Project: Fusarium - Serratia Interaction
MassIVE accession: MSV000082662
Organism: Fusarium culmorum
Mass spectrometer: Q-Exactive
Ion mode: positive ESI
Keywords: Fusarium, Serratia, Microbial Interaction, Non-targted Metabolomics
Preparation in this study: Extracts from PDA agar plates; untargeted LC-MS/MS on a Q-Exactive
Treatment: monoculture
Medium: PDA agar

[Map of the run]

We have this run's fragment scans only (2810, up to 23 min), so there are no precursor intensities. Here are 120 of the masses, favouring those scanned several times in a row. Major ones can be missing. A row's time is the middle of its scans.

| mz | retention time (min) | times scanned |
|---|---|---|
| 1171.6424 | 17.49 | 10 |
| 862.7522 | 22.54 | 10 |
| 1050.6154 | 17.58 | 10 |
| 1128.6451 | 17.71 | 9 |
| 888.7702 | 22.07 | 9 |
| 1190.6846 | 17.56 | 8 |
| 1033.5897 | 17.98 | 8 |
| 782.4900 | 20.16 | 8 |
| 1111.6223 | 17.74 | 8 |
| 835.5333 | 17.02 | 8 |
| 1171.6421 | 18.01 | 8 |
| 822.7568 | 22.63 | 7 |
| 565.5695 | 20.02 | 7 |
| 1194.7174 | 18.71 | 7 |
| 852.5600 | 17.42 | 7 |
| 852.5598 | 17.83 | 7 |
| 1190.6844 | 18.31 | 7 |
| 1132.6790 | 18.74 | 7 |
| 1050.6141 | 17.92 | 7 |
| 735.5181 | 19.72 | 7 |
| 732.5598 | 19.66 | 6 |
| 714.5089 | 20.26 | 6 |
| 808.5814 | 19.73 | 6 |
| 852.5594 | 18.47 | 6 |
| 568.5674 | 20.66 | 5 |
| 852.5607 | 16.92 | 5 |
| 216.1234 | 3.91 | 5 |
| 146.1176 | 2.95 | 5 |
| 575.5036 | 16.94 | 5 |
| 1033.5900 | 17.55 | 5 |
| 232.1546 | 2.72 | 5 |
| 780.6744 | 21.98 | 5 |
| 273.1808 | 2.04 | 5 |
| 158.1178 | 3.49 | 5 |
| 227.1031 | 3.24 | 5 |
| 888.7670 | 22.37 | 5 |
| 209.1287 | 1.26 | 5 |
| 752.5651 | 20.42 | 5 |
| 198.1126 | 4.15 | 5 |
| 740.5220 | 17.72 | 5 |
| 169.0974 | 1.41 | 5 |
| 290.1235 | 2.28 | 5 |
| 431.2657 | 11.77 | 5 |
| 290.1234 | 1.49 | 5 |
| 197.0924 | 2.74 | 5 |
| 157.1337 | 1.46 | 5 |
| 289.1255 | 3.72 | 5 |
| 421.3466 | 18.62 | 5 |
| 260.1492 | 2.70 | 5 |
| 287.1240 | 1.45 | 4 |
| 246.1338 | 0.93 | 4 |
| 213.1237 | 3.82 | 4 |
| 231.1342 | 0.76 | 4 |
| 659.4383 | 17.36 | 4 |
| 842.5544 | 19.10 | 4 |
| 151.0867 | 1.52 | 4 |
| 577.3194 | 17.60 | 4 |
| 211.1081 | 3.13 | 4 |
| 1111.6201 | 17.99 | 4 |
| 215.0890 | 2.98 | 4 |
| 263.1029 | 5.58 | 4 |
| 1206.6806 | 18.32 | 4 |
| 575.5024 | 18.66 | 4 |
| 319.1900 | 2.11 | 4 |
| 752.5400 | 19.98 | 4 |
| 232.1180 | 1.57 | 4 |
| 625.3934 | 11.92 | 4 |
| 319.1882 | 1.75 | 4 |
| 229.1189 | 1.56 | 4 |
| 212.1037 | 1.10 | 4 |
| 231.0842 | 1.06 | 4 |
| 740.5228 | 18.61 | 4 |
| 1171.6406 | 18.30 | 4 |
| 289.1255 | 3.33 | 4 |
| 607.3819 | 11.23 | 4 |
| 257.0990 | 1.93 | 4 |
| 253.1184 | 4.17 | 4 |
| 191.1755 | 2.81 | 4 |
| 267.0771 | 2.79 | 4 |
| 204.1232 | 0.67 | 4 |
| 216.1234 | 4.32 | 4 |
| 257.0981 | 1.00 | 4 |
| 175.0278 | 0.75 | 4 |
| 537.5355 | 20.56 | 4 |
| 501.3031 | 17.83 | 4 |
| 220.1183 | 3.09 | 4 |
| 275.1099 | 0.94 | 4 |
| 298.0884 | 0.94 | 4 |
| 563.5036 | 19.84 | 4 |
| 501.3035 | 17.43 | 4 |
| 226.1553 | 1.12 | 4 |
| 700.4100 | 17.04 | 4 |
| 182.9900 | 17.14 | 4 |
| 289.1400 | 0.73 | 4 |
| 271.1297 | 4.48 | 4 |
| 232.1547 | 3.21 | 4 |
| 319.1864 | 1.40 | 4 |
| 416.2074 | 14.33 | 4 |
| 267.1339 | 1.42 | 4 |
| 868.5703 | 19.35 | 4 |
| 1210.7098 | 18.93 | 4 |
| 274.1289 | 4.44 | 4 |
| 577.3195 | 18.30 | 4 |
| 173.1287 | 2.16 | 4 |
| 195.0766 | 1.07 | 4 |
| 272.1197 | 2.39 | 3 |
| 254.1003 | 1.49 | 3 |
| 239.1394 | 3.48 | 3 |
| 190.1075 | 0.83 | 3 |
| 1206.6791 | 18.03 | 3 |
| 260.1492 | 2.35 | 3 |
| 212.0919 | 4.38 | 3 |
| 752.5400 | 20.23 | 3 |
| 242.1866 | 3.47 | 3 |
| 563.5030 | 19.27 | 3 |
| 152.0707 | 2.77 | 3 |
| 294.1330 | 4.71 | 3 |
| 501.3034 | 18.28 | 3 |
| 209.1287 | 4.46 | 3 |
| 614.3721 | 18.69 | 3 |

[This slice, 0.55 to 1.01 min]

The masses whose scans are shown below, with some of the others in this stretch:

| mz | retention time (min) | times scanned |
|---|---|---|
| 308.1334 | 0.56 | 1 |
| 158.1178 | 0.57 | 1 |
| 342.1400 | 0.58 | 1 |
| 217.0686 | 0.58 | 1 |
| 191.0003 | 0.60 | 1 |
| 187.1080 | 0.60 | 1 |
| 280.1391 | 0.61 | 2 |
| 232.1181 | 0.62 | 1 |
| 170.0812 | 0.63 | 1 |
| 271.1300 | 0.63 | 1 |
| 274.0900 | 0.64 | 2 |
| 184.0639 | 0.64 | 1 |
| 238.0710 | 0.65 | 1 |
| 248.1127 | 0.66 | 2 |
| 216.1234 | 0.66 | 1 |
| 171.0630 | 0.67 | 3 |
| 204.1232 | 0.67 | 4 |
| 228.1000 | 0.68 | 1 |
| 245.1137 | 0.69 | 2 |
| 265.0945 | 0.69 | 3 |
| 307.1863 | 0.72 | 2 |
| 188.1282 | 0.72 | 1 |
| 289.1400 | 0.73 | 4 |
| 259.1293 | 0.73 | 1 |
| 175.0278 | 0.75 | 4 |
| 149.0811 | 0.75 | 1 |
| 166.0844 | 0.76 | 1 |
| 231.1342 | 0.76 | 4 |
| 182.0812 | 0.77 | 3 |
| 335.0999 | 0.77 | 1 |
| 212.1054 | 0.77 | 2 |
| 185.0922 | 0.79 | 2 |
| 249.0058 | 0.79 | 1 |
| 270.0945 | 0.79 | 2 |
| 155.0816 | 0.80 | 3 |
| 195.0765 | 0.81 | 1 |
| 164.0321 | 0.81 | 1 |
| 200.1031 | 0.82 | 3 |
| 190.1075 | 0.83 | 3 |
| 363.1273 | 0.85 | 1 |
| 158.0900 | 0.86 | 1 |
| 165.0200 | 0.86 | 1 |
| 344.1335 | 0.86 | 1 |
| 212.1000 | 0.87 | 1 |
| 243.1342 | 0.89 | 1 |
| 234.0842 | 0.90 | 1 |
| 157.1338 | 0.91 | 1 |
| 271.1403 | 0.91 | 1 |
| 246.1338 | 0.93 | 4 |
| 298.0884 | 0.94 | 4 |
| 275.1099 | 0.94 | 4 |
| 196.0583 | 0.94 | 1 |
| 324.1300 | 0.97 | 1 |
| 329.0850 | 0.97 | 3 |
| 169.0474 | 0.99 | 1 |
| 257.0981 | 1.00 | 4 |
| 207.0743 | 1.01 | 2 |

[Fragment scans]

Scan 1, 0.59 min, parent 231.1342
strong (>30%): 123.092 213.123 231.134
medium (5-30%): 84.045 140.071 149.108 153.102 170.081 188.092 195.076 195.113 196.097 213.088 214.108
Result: Ion C10H19N2O4+, likely [M+H]+ of C10H18N2O4; structure open. Confidence 0.81.
Assigned peaks:
84.045 = C4H6NO+
123.092 = C7H11N2+
140.071 = C7H10NO2+ (loss of C3H9NO2)
149.108 = C9H13N2+
153.102 = C8H13N2O+ (loss of C2H6O3)
170.081 = C8H12NO3+ (loss of C2H7NO)
188.092 = C8H14NO4+ (loss of C2H5N)
195.113 = C10H15N2O2+ (loss of 2 H2O)
196.097 = C10H14NO3+ (loss of H2O + NH3)
213.123 = C10H17N2O3+ (loss of H2O)
214.108 = C10H16NO4+ (loss of NH3)
231.134 = precursor

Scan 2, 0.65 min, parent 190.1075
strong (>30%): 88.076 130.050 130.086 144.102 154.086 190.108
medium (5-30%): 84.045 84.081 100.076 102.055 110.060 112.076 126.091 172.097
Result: Ion formula C8H16NO4+; adduct and structure open. Confidence 1.00.
Assigned peaks:
84.045 = C4H6NO+
84.081 = C5H10N+
88.076 = C4H10NO+
100.076 = C5H10NO+ (loss of C3H6O3)
102.055 = C4H8NO2+ (loss of C4H8O2)
110.060 = C6H8NO+
112.076 = C6H10NO+ (loss of C2H6O3)
126.091 = C7H12NO+ (loss of CH2O2 + H2O)
130.050 = C5H8NO3+ (loss of C3H8O)
130.086 = C6H12NO2+ (loss of C2H4O2)
144.102 = C7H14NO2+ (loss of CH2O2)
154.086 = C8H12NO2+ (loss of 2 H2O)
172.097 = C8H14NO3+ (loss of H2O)
190.108 = precursor

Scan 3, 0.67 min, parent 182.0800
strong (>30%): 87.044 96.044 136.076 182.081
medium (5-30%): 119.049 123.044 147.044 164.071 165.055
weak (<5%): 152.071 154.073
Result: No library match. No confident formula. Fragments with one fitting formula: 136.076 C8H10NO+, 123.044 C7H7O2+, 96.044 C5H6NO+, 87.044 C4H7O2+. Possible markers: 136.076 (tyrosine immonium).

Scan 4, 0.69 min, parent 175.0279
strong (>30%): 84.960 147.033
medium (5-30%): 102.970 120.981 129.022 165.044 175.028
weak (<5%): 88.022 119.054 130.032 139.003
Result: Likely calcium adduct ion: CaC5H11O4+. Confidence 0.74.

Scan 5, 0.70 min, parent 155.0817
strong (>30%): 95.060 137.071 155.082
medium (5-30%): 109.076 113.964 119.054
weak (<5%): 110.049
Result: Ion C7H11N2O2+, likely [M+H]+ of C7H10N2O2; structure open. Confidence 0.97.
Assigned peaks:
95.060 = C5H7N2+ (loss of C2H4O2)
109.076 = C6H9N2+ (loss of CH2O2)
137.071 = C7H9N2O+ (loss of H2O)
155.082 = precursor

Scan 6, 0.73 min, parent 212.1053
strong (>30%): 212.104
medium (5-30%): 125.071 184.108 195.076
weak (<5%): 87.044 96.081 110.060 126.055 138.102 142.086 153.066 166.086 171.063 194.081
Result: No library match. No confident formula. Fragments with one fitting formula: 110.060 C6H8NO+, 96.081 C6H10N+.

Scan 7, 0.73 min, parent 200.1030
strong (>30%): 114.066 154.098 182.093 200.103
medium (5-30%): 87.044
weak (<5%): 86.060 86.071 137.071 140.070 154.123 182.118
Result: Ion C8H14N3O3+, likely [M+H]+ of C8H13N3O3; structure open. Confidence 0.92. Class: Carboxylic acids and derivatives.
Possible structures for C8H13N3O3 [M+H]+ (probability):
4-(2-imino-3-methyl-5-oxoimidazolidin-1-yl)butanoic acid, CN1CC(=O)N(CCCC(=O)O)C1=N, p=41%
CN1CC(=O)NC1=NCCCC(=O)O (in silico), p=5%
other, p=54%
Assigned peaks:
86.060 = C4H8NO+
86.071 = C3H8N3+
87.044 = C4H7O2+
114.066 = C4H8N3O+ (loss of C4H6O2)
137.071 = C7H9N2O+ (loss of CH5NO2)
154.098 = C7H12N3O+ (loss of CH2O2)
182.093 = C8H12N3O2+ (loss of H2O)
200.103 = precursor

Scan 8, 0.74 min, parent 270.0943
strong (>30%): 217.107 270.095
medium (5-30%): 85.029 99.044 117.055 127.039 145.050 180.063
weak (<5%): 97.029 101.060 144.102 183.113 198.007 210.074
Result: Tentative composition C10H17NNaO6+. This ion alone may not settle the call. Confidence 0.83.
Assigned peaks:
85.029 = C4H5O2+
97.029 = C5H5O2+
99.044 = C5H7O2+
101.060 = C5H9O2+
117.055 = C5H9O3+
127.039 = C6H7O3+
144.102 = C7H14NO2+
145.050 = C6H9O4+
180.063 = C7H11NNaO3+ (loss of C3H6O3)
210.074 = C8H13NNaO4+ (loss of C2H4O2)
217.107 = C10H17O5+ (loss of NNaO)
270.095 = precursor

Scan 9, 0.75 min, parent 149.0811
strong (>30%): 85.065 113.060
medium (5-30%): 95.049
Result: Ion C6H13O4+, likely [M+H]+ of C6H12O4; structure open. Confidence 1.00.
Possible structures for C6H12O4 [M+H]+ (probability):
Pantoic acid, CC(C)(CO)C(O)C(=O)O, p=25%
4,5-dihydroxyhexanoic acid, CC(O)C(O)CCC(=O)O, p=3%
other, p=72%
Assigned peaks:
85.065 = C5H9O+ (loss of CH2O2 + H2O)
95.049 = C6H7O+ (loss of 3 H2O)
113.060 = C6H9O2+ (loss of 2 H2O)

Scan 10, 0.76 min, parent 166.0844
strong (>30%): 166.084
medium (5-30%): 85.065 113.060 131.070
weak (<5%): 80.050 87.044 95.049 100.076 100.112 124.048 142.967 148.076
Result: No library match. No confident formula. Fragments with one fitting formula: 113.060 C6H9O2+, 95.049 C6H7O+, 87.044 C4H7O2+, 85.065 C5H9O+.

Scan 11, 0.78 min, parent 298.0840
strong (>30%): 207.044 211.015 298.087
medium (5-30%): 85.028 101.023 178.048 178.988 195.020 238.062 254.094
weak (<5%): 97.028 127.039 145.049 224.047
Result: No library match. No confident formula. Losses from the precursor: CO2 to 254.094. Fragments with one fitting formula: 101.023 C4H5O3+, 85.028 C4H5O2+.

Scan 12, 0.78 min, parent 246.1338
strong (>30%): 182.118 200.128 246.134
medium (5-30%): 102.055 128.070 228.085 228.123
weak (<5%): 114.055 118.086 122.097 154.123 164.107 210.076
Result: Ion C11H20NO5+, likely [M+H]+ of C11H19NO5; structure open. Confidence 0.93.
Assigned peaks:
102.055 = C4H8NO2+
114.055 = C5H8NO2+
128.070 = C6H10NO2+
182.118 = C10H16NO2+ (loss of CH2O2 + H2O)
200.128 = C10H18NO3+ (loss of CH2O2)
228.123 = C11H18NO4+ (loss of H2O)
246.134 = precursor

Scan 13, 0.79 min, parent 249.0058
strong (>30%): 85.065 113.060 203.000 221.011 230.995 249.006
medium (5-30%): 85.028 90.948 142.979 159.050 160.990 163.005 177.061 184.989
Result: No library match. Tentative formulas, best first: C8H9O7S+, score 0.15. Losses from the precursor: H2O to 230.995, CO to 221.011, CH2O2 to 203.000, C3H2O3 to 163.005. Fragments with one fitting formula: 113.060 C6H9O2+, 85.028 C4H5O2+.

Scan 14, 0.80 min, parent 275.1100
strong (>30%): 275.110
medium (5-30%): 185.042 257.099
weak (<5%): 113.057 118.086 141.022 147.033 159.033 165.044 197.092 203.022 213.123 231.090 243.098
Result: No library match. Tentative formulas, best first: C10H20NaO7+, score 0.35; C16H19O2S+, score 0.11. Losses from the precursor: H2O to 257.099. Fragments with one fitting formula: 118.086 C5H12NO2+.

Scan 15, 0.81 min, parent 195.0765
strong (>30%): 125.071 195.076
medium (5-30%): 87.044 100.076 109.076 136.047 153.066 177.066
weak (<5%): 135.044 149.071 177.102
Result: Ion formula C9H11N2O3+; adduct and structure open. Confidence 0.98.
Assigned peaks:
87.044 = C4H7O2+
109.076 = C6H9N2+ (loss of C3H2O3)
125.071 = C6H9N2O+ (loss of C3H2O2)
153.066 = C7H9N2O2+ (loss of C2H2O)
177.066 = C9H9N2O2+ (loss of H2O)
195.076 = precursor

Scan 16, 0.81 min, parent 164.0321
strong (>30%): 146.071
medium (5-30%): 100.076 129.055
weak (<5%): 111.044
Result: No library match. No confident formula.

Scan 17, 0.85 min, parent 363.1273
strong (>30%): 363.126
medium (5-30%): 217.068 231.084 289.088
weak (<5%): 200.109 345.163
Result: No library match. Tentative formulas, best first: C13H24NaO10+, score 0.09. Losses from the precursor: C5H8O4 to 231.084, C6H10O4 to 217.068.

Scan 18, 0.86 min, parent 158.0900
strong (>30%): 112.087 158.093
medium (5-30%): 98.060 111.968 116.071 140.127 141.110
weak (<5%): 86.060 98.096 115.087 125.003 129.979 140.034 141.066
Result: Ion C6H12N3O2+, likely [M+H]+ of C6H11N3O2; structure open. Confidence 0.84.
Assigned peaks:
86.060 = C4H8NO+ (loss of C2H4N2O)
98.060 = C5H8NO+ (loss of CH4N2O)
112.087 = C5H10N3+ (loss of CH2O2)
115.087 = C5H11N2O+ (loss of HNCO)
116.071 = C5H10NO2+ (loss of CH2N2)
141.066 = C6H9N2O2+ (loss of NH3)
158.093 = precursor

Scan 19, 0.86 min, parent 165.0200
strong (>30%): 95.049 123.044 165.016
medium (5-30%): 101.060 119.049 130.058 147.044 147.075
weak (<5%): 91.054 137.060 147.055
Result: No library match. No confident formula. Fragments with one fitting formula: 101.060 C5H9O2+.

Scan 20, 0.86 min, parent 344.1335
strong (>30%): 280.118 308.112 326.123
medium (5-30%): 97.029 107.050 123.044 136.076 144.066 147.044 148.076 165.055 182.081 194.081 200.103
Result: Ion C15H22NO8+, likely [M+H]+ of C15H21NO8; structure open. Confidence 0.98.
Possible structures for C15H21NO8 [M+H]+ (probability):
N-(1-deoxy-fructopyranos-1-yl)-tyrosine betaine, O=C(O)C(Cc1ccc(O)cc1)NCC1(O)OCC(O)C(O)C1O, p=15%
N-Fructosyl tyrosine, O=C(O)C(Cc1ccc(O)cc1)NCC1(O)OC(CO)C(O)C1O, p=11%
O=C(O)C(Cc1ccc(O)cc1)NCC(=O)C(O)C(O)C(O)CO, p=3%
other, p=71%
Assigned peaks:
97.029 = C5H5O2+
107.050 = C7H7O+
123.044 = C7H7O2+
136.076 = C8H10NO+
144.066 = C6H10NO3+
147.044 = C9H7O2+
148.076 = C9H10NO+
165.055 = C9H9O3+
182.081 = C9H12NO3+
194.081 = C10H12NO3+
280.118 = C14H18NO5+ (loss of CH2O2 + H2O)
308.112 = C15H18NO6+ (loss of 2 H2O)
326.123 = C15H20NO7+ (loss of H2O)

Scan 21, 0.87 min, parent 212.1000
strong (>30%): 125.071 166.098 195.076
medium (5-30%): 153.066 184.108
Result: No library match. No confident formula.

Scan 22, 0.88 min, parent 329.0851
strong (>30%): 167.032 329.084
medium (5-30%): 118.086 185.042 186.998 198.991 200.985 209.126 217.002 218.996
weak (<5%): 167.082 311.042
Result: Ion C12H18NaO9+, likely [M+Na]+ of C12H18O9; structure open. Confidence 0.92.
Possible structures for C12H18O9 [M+Na]+ (probability):
Penicitriketo, CC(=O)C1(O)C=C(OC2OC(CO)C(O)C(O)C2O)CO1, p=11%
CC1OC(CO)=C(OC2OC(CO)C(O)C(O)C2O)C1=O, p=6%
CC1=C(OC2OC(CO)C(O)C(O)C2O)C(=O)C(O)CO1 (in silico), p=5%
other, p=78%
Assigned peaks:
167.032 = C6H8NaO4+
185.042 = C6H10NaO5+
329.084 = precursor

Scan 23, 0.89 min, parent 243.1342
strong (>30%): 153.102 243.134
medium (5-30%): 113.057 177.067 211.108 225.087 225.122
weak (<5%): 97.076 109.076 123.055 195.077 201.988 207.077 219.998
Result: Tentative composition C11H19N2O4+. Confidence 0.80.
Assigned peaks:
97.076 = C5H9N2+
109.076 = C6H9N2+
123.055 = C6H7N2O+
153.102 = C8H13N2O+ (loss of C3H6O3)
177.067 = C9H9N2O2+
195.077 = C9H11N2O3+
211.108 = C10H15N2O3+ (loss of CH4O)
243.134 = precursor

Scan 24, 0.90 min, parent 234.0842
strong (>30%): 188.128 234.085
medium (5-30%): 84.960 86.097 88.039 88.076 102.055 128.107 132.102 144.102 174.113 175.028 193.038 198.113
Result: Tentative composition C9H13N3NaO3+. This ion alone may not settle the call.

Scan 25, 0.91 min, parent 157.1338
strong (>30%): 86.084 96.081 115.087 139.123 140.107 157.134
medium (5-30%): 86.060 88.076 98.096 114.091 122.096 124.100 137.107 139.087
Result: Ion C8H17N2O+, likely [M+H]+ of C8H16N2O; structure open. Confidence 0.79.
Assigned peaks:
86.060 = C4H8NO+ (loss of C4H9N)
88.076 = C4H10NO+ (loss of C4H7N)
96.081 = C6H10N+ (loss of C2H7NO)
98.096 = C6H12N+ (loss of C2H5NO)
114.091 = C6H12NO+ (loss of C2H5N)
115.087 = C5H11N2O+ (loss of C3H6)
122.096 = C8H12N+ (loss of H2O + NH3)
139.123 = C8H15N2+ (loss of H2O)
140.107 = C8H14NO+ (loss of NH3)
157.134 = precursor

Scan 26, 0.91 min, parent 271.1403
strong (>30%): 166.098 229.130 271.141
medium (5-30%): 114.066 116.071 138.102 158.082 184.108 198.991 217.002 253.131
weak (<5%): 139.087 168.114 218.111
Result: Ion C11H19N4O4+, likely [M+H]+ of C11H18N4O4; structure open. Confidence 0.94. Class: Carboxylic acids and derivatives.
Possible structures for C11H18N4O4 [M+H]+ (probability):
CC(=O)NC(CCCN=C1NC(=O)C(C)N1)C(=O)O (in silico), p=20%
other, p=80%
Assigned peaks:
114.066 = C4H8N3O+
116.071 = C5H10NO2+
138.102 = C7H12N3+
139.087 = C7H11N2O+
158.082 = C7H12NO3+
166.098 = C8H12N3O+
168.114 = C8H14N3O+
184.108 = C8H14N3O2+ (loss of C3H5NO2)
229.130 = C9H17N4O3+ (loss of C2H2O)
271.141 = precursor

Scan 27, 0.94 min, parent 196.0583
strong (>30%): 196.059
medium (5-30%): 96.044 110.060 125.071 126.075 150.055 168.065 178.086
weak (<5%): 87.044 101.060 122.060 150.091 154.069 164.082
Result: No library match. No confident formula. Fragments with one fitting formula: 110.060 C6H8NO+, 101.060 C5H9O2+, 96.044 C5H6NO+, 87.044 C4H7O2+.

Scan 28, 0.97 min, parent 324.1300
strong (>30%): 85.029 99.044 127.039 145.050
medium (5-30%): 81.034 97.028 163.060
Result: Appears at about the same time as scan 22, and together they fit one molecule, C12H18O9, as [M+Na]+ there and [M+NH4]+ here. So this ion is probably C12H22NO9+.
Assigned peaks:
81.034 = C5H5O+
85.029 = C4H5O2+
97.028 = C5H5O2+
99.044 = C5H7O2+
127.039 = C6H7O3+
145.050 = C6H9O4+
163.060 = C6H11O5+

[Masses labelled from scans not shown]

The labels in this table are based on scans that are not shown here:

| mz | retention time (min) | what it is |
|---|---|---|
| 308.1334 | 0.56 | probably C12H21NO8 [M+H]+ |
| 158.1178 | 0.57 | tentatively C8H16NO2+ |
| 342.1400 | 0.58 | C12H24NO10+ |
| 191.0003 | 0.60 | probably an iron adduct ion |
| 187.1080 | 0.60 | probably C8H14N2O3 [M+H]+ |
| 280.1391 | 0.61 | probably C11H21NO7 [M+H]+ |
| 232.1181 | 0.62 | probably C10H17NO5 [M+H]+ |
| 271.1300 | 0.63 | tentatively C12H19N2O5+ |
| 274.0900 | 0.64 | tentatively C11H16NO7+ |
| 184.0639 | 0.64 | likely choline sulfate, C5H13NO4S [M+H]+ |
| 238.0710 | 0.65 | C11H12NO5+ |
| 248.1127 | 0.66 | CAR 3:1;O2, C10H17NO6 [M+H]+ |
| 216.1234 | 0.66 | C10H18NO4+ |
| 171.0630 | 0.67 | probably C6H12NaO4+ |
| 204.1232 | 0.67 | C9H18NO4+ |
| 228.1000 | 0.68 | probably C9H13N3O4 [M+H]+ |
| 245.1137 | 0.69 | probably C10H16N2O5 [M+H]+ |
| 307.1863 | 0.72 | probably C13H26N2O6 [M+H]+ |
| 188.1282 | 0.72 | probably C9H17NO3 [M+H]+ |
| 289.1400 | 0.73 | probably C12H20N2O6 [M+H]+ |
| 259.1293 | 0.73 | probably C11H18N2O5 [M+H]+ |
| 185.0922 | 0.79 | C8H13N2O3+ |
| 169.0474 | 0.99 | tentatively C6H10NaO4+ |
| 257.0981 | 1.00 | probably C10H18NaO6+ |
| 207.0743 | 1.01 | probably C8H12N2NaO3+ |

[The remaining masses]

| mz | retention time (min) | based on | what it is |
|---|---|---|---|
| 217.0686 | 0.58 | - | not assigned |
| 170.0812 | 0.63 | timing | probably [M+H-NH3]+ of the molecule that gives 187.1080 (C8H14N2O3) |
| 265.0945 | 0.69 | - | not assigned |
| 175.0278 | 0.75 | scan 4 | probably a calcium adduct ion |
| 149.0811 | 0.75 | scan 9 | probably C6H12O4 [M+H]+ |
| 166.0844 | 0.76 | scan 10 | not assigned |
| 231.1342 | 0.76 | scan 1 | probably C10H18N2O4 [M+H]+ |
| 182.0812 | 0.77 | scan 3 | not assigned |
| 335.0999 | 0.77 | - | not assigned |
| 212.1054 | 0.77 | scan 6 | not assigned |
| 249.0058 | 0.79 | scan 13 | not assigned |
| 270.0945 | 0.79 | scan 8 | tentatively C10H17NNaO6+ |
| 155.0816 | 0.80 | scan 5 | probably C7H10N2O2 [M+H]+ |
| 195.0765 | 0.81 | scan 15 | C9H11N2O3+ |
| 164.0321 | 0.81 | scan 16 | not assigned |
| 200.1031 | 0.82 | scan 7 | probably C8H13N3O3 [M+H]+ |
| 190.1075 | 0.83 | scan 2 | C8H16NO4+ |
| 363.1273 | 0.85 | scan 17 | not assigned |
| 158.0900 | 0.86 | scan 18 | probably C6H11N3O2 [M+H]+ |
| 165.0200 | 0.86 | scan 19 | not assigned |
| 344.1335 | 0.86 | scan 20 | probably C15H21NO8 [M+H]+ |
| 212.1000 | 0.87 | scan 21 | not assigned |
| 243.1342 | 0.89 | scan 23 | tentatively C11H19N2O4+ |
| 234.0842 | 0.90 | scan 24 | tentatively C9H13N3NaO3+ |
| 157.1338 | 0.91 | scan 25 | probably C8H16N2O [M+H]+ |
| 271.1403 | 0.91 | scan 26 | probably C11H18N4O4 [M+H]+ |
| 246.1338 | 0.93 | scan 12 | probably C11H19NO5 [M+H]+ |
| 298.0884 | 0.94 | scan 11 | not assigned |
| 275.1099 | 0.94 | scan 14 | not assigned |
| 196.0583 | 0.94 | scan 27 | not assigned |
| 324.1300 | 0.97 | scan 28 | probably C12H18O9 [M+NH4]+ |
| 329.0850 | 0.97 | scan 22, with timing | probably [M+Na]+ of the molecule that gives 324.1300 (C12H18O9) |

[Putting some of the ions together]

- At 0.60 min, 2 masses probably come from one molecule, C8H14N2O3: 187.1080 [M+H]+ and 170.0812 [M+H-NH3]+.
- At 0.97 min, 2 masses probably come from one molecule, C12H18O9: 324.1300 [M+NH4]+ and 329.0850 [M+Na]+.